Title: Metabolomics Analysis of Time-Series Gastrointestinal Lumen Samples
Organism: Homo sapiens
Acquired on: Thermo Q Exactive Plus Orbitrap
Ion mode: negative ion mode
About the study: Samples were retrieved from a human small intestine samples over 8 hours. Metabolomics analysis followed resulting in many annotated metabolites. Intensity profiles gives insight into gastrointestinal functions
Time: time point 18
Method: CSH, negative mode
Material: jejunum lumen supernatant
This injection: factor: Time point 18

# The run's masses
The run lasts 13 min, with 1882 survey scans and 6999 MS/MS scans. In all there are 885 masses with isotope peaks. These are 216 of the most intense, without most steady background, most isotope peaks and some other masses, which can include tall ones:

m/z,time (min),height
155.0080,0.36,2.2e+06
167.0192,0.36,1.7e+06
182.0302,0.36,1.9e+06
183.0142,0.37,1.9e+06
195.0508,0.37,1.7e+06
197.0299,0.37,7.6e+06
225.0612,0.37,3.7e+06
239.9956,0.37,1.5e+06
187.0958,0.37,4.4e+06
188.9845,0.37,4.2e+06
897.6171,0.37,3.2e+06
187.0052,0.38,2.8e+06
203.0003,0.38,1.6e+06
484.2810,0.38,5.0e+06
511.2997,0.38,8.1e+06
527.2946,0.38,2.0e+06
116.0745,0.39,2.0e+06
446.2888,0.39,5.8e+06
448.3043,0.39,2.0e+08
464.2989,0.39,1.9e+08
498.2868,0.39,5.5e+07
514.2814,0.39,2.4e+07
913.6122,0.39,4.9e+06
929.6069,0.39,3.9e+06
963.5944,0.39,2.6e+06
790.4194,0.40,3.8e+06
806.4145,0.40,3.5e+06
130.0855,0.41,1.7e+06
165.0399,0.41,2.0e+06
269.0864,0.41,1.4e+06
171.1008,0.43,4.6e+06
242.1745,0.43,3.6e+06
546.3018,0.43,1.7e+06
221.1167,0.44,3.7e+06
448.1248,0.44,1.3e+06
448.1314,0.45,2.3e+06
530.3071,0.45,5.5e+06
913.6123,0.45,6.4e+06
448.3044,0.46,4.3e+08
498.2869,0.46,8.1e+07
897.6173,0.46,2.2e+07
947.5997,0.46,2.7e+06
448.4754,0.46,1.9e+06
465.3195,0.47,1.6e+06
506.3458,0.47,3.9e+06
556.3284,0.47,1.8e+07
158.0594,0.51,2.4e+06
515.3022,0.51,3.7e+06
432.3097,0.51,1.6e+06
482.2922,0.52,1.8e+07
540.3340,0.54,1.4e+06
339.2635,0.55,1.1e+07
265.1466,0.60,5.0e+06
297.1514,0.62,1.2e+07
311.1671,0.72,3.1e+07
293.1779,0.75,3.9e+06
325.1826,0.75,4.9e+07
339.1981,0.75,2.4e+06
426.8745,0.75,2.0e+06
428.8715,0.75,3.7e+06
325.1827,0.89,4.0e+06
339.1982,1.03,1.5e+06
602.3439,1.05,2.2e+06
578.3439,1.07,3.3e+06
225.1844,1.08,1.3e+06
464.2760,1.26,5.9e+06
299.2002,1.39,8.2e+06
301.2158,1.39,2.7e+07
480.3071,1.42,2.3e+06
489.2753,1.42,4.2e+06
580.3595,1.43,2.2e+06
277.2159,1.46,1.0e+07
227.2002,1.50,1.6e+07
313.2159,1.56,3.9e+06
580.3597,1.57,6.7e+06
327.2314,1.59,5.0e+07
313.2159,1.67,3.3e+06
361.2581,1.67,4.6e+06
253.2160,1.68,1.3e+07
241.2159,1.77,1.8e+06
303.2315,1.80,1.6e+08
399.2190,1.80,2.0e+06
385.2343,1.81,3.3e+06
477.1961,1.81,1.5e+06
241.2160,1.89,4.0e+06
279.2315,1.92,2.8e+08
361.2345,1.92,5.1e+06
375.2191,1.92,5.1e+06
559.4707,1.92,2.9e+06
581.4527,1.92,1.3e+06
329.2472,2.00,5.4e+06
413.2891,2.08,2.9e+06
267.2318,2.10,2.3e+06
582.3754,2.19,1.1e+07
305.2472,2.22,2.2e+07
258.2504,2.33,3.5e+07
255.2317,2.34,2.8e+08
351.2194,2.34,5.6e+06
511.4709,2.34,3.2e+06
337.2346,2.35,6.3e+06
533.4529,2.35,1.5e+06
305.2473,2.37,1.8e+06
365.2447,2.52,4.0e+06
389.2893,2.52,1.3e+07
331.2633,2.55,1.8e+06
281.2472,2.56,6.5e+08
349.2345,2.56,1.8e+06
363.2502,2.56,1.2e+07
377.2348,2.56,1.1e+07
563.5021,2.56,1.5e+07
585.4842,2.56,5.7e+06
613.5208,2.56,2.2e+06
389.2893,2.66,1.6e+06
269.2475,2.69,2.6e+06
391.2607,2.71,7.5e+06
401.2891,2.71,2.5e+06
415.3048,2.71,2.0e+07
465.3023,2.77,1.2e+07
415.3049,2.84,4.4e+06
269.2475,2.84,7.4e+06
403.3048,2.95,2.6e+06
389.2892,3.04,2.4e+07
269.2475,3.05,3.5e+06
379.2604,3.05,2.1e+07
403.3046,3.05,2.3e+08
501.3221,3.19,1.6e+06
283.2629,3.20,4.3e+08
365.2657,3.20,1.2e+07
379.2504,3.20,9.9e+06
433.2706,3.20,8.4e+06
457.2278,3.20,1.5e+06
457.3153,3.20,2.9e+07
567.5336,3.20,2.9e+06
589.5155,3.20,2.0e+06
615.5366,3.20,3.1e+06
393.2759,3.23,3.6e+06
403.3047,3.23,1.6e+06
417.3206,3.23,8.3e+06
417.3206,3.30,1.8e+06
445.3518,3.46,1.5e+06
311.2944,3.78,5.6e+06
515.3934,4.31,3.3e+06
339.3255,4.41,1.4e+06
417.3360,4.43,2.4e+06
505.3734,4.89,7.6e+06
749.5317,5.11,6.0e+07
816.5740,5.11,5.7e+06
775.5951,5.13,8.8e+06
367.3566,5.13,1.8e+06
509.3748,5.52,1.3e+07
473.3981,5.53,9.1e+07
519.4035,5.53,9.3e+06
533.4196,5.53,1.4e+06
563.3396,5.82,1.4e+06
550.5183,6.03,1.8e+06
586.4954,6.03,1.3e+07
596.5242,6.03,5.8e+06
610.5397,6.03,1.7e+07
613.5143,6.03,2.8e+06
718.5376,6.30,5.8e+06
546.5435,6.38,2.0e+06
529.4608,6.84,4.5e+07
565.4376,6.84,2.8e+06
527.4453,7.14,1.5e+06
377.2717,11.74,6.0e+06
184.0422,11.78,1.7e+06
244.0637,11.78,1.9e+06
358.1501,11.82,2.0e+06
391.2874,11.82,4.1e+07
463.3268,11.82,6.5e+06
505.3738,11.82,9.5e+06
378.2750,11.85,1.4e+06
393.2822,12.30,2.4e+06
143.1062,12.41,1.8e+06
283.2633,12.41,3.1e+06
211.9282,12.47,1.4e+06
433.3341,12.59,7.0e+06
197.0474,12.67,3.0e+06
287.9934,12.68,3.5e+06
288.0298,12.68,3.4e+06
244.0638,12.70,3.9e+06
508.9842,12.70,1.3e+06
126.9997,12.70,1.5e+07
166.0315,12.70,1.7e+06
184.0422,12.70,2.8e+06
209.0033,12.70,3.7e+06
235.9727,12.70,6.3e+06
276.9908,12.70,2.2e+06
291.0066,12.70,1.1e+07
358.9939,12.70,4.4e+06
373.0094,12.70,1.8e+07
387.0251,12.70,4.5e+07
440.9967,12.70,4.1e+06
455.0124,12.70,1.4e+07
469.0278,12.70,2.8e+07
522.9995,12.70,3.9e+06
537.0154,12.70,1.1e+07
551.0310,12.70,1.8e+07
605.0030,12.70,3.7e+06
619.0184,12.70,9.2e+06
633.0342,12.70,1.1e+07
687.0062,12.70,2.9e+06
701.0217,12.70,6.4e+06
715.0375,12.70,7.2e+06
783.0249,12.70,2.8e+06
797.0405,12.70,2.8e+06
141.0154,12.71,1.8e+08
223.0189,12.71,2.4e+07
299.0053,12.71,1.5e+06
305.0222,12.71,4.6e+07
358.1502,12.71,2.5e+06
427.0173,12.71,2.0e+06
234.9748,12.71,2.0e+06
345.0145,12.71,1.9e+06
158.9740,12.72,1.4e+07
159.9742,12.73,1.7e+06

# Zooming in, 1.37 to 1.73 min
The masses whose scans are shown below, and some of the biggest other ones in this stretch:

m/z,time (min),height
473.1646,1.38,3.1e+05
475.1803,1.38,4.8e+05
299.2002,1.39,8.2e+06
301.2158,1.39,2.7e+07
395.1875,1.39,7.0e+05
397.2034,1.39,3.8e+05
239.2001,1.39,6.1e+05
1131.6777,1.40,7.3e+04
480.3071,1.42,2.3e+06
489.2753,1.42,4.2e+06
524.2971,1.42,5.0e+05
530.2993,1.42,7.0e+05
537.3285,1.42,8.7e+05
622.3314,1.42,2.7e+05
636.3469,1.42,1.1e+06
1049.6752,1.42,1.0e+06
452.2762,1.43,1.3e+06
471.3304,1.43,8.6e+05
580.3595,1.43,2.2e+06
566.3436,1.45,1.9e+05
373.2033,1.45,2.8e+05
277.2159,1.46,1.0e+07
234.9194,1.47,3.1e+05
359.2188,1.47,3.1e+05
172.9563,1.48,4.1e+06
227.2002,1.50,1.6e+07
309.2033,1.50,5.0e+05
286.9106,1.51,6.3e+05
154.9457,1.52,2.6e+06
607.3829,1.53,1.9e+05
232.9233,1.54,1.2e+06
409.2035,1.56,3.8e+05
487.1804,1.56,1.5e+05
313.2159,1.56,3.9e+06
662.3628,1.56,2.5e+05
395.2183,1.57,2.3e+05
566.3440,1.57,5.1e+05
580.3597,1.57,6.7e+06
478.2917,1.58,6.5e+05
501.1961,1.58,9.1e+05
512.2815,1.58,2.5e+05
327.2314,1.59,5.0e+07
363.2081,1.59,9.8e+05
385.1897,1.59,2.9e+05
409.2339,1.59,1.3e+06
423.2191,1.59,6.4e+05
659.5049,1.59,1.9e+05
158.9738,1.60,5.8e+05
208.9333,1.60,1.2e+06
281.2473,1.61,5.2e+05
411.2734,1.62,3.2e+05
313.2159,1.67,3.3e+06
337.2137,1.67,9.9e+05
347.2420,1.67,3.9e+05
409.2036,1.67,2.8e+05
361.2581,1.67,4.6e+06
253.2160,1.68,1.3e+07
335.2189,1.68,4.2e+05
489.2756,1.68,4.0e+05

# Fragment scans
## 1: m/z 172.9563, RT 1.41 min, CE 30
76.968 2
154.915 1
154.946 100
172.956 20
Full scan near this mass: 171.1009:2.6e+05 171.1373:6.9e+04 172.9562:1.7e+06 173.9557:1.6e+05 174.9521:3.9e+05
Ion formula C7H3Cl2O-; adduct and structure open. Possibly formed in the source. Estimated probability 0.96.

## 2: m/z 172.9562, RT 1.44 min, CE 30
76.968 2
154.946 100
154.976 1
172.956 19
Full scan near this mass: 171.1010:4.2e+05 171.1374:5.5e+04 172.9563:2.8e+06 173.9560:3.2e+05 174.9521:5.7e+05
Ion formula C7H3Cl2O-; adduct and structure open. Possibly formed in the source. Estimated probability 0.96.

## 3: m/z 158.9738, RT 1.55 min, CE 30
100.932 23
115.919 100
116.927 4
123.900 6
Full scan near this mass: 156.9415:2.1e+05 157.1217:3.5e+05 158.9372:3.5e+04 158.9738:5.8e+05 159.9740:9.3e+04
Likely inorganic or metal-containing ion. Estimated probability 0.80.

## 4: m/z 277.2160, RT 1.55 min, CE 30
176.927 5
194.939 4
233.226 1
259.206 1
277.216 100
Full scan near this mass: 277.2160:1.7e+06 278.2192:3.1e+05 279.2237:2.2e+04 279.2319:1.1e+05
Tentative composition C18H29O2-.

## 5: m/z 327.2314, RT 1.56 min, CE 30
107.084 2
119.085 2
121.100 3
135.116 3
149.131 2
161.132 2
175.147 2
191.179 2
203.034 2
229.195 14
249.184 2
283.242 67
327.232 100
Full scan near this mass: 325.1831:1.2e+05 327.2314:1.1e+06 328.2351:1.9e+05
Tentatively the lipid FA 22:6 (C22H32O2, [M-H]-). Estimated probability 0.51.
Fragment ions:
- 327.232: C22H31O2- precursor
- 283.242: C21H31-
- 229.195: C17H25-

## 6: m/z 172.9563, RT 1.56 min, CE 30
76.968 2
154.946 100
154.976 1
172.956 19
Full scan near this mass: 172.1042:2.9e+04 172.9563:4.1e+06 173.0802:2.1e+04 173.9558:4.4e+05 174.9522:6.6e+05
Tentative composition C7H3Cl2O-. Possibly formed in the source. Estimated probability 0.88.

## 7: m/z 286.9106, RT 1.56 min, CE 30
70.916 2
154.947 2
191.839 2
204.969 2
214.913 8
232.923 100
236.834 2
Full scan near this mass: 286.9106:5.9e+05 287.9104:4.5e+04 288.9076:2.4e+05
Candidate ion formulas, none certain: C10H5BrClO3-, score 0.53. Top candidate: [M-H]- of C10H6BrClO3.

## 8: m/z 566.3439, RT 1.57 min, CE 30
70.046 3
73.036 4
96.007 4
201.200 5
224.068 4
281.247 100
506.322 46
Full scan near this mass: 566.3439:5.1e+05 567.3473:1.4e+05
Fragments are those of a lysophosphatidylcholine. Mass fits LPC 18:1, C26H52NO7P, as [M+HCOO]-. Double-bond position and branching are not determined.
Fragment ions:
- 506.322: C25H49NO7P-
- 281.247: C18H33O2-
- 224.068: C7H15NO5P-

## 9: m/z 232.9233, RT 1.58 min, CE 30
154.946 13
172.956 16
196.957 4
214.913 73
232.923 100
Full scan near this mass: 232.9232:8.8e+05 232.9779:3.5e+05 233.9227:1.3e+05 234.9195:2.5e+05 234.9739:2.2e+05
Likely inorganic or metal-containing ion. Estimated probability 0.80.

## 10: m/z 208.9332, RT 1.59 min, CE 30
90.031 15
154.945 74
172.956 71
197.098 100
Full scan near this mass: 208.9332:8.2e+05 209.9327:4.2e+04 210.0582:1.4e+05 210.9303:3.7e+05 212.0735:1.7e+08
Tentative composition C7H4Cl3O-. A better scan would help confirm this. Estimated probability 0.85.
Fragment ions:
- 172.956: C7H3Cl2O-

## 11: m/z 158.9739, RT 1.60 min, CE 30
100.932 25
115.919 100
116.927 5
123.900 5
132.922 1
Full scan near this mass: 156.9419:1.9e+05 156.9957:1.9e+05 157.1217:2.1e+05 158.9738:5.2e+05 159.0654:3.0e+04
Likely inorganic or metal-containing ion. Estimated probability 0.80.

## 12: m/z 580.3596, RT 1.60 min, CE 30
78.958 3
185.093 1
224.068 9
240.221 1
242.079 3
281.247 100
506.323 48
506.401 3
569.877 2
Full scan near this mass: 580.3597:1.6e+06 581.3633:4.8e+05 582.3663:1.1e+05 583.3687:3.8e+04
Elutes with scan 8, and the two masses fit one molecule, C26H52NO7P, as [M+HCOO]- there and [M+CH3COO]- here. So this ion is probably C28H55NO9P-.
Fragment ions:
- 506.323: C25H49NO7P-
- 281.247: C18H33O2-
- 224.068: C7H15NO5P-

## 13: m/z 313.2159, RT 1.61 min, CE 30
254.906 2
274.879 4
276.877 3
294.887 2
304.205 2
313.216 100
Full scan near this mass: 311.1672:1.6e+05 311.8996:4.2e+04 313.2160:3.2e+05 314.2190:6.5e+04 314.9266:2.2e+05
Tentative composition C21H29O2-. A better scan would help confirm this.

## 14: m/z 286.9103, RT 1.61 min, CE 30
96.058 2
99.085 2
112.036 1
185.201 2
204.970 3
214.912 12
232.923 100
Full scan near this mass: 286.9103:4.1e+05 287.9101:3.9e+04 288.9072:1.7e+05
Likely metal adduct ion. Estimated probability 0.62.

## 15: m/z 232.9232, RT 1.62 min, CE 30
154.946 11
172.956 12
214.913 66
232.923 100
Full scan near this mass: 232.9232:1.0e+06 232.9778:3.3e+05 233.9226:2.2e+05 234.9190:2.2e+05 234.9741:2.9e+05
Likely inorganic or metal-containing ion. Estimated probability 0.80.

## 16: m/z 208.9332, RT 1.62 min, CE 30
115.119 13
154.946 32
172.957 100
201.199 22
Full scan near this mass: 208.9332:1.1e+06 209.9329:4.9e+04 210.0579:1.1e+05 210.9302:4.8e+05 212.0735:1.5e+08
Tentative composition C7H4Cl3O-. Estimated probability 0.58.
Fragment ions:
- 172.957: C7H3Cl2O-

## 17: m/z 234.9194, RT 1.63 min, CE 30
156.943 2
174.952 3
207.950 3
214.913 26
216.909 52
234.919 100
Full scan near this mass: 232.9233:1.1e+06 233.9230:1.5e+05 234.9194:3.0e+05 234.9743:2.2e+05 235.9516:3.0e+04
Precursor loses H2O to 216.909, HF to 214.913.

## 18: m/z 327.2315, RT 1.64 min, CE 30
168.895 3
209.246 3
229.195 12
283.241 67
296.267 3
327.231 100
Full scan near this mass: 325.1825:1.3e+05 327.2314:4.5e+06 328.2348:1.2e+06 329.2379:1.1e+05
Tentatively the lipid FA 22:6 (C22H32O2, [M-H]-). Estimated probability 0.53.
Fragment ions:
- 327.231: C22H31O2- precursor
- 283.241: C21H31-
- 229.195: C17H25-

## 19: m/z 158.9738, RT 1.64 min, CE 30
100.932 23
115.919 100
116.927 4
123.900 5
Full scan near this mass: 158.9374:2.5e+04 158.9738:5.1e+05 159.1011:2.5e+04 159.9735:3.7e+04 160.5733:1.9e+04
Likely inorganic or metal-containing ion. Estimated probability 0.80.

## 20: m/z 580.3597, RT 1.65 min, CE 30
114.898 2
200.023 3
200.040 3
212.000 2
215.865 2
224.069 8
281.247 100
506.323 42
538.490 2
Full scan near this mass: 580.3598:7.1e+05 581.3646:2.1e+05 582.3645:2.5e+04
Comes out with scan 8, and the two masses fit one molecule, C26H52NO7P, as [M+HCOO]- there and [M+CH3COO]- here. Tentatively the lipid LPC 18:1 (C26H52NO7P, [M+CH3COO]-). Estimated probability 0.57.
Fragment ions:
- 506.323: C25H49NO7P-
- 281.247: C18H33O2-
- 224.069: C7H15NO5P-

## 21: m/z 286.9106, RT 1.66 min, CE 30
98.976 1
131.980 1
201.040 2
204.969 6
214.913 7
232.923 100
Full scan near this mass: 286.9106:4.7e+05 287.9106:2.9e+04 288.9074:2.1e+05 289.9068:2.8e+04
Likely metal adduct ion. Estimated probability 0.62.

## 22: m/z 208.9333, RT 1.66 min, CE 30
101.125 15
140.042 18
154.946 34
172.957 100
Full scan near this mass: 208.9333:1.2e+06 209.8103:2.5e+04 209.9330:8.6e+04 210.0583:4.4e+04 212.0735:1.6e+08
Ion formula C7H4Cl3O-; adduct and structure open. A better scan would help confirm this. Estimated probability 0.97.
Fragment ions:
- 172.957: C7H3Cl2O-

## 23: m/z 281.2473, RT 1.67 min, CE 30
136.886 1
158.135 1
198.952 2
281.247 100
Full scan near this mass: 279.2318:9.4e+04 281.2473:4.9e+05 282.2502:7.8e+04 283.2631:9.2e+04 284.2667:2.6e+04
Tentative composition C18H33O2-. Possibly formed in the source.

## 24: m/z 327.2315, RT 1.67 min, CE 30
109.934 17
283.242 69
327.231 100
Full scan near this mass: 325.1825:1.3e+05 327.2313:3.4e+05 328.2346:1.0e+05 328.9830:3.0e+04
Ion C22H31O2-, likely [M-H]- of C22H32O2; structure open. A better scan would help confirm this. Estimated probability 0.92.
Fragment ions:
- 327.231: C22H31O2- precursor
- 283.242: C21H31-

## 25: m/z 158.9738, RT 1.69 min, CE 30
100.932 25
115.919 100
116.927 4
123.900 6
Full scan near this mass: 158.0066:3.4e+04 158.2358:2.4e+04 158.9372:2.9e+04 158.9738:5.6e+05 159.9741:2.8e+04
Likely inorganic or metal-containing ion. Estimated probability 0.80.

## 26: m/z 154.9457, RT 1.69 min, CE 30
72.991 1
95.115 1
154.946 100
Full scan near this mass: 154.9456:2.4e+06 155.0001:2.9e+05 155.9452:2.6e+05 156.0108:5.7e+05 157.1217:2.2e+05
Likely inorganic or metal-containing ion. A better scan would help confirm this. Estimated probability 0.78.

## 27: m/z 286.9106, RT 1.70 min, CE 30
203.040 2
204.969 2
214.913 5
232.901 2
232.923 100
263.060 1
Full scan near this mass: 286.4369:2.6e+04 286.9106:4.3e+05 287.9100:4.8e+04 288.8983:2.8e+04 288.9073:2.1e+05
Likely metal adduct ion. Estimated probability 0.62.

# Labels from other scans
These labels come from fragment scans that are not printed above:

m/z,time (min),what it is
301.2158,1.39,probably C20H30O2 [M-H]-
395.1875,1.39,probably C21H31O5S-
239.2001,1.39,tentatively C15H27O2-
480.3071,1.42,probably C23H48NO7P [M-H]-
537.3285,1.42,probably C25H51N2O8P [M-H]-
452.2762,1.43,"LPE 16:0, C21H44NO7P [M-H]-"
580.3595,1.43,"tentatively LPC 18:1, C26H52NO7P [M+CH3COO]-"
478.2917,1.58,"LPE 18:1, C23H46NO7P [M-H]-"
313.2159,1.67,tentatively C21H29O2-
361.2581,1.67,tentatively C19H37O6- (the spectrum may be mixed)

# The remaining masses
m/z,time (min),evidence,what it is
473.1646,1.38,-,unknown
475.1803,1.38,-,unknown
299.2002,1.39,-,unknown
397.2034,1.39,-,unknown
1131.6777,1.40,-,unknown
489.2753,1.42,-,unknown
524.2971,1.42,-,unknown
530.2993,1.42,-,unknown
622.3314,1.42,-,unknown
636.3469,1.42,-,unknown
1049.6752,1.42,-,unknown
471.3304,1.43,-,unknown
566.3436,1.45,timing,probably [M+HCOO]- of the molecule that gives 580.3595 (tentatively LPC 18:1)
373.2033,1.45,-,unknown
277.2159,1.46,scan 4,tentatively C18H29O2-
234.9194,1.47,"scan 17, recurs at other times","unknown (perhaps background, or a peak's tail)"
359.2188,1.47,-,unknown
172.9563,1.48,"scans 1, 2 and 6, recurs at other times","probably C7H3Cl2O- (perhaps background, or a peak's tail)"
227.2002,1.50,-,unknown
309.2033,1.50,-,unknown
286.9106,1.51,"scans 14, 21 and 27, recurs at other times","probably a metal adduct ion (perhaps background, or a peak's tail)"
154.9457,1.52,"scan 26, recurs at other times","probably an inorganic or metal-containing ion (perhaps background, or a peak's tail)"
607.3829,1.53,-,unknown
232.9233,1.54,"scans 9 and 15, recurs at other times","probably an inorganic or metal-containing ion (perhaps background, or a peak's tail)"
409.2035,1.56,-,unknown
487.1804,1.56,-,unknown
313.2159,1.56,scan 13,tentatively C21H29O2-
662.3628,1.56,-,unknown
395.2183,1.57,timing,probably [M-H+HCOONa]- of the molecule that gives 327.2314 (tentatively FA 22:6)
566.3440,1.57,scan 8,"LPC 18:1, C26H52NO7P [M+HCOO]-"
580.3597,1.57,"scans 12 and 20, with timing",probably [M+CH3COO]- of the molecule that gives 566.3440 (LPC 18:1)
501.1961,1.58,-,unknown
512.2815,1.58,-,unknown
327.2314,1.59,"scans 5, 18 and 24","tentatively FA 22:6, C22H32O2 [M-H]-"
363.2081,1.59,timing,probably [M+Cl]- of the molecule that gives 327.2314 (tentatively FA 22:6)
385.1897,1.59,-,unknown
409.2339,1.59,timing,probably [M-H+CH3COONa]- of the molecule that gives 327.2314 (tentatively FA 22:6)
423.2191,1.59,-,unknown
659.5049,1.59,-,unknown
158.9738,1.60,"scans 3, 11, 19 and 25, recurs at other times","probably an inorganic or metal-containing ion (perhaps background, or a peak's tail)"
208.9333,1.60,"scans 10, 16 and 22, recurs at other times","tentatively C7H4Cl3O- (perhaps background, or a peak's tail)"
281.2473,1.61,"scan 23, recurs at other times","tentatively C18H33O2- (perhaps background, or a peak's tail)"
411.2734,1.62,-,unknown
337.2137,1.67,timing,probably [M+Cl]- of the molecule that gives 361.2581 (tentatively C17H34O4)
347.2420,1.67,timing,probably [M+HCOO]- of the molecule that gives 361.2581 (tentatively C17H34O4)
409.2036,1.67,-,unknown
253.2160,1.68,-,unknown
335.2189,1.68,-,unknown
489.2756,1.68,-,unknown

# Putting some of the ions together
- At 1.43 min, 2 masses probably come from one molecule, tentatively LPC 18:1 (C26H52NO7P): 580.3595 [M+CH3COO]- and 566.3436 [M+HCOO]-.
- At 1.57 min, 2 masses probably come from one molecule, LPC 18:1 (C26H52NO7P): 566.3440 [M+HCOO]- and 580.3597 [M+CH3COO]-.
- At 1.59 min, 4 masses probably come from one molecule, tentatively FA 22:6 (C22H32O2): 327.2314 [M-H]-, 363.2081 [M+Cl]-, 395.2183 [M-H+HCOONa]- and 409.2339 [M-H+CH3COONa]-.
- At 1.67 min, 3 masses probably come from one molecule, C17H34O4: 361.2581 [M+CH3COO]-, 347.2420 [M+HCOO]- and 337.2137 [M+Cl]-.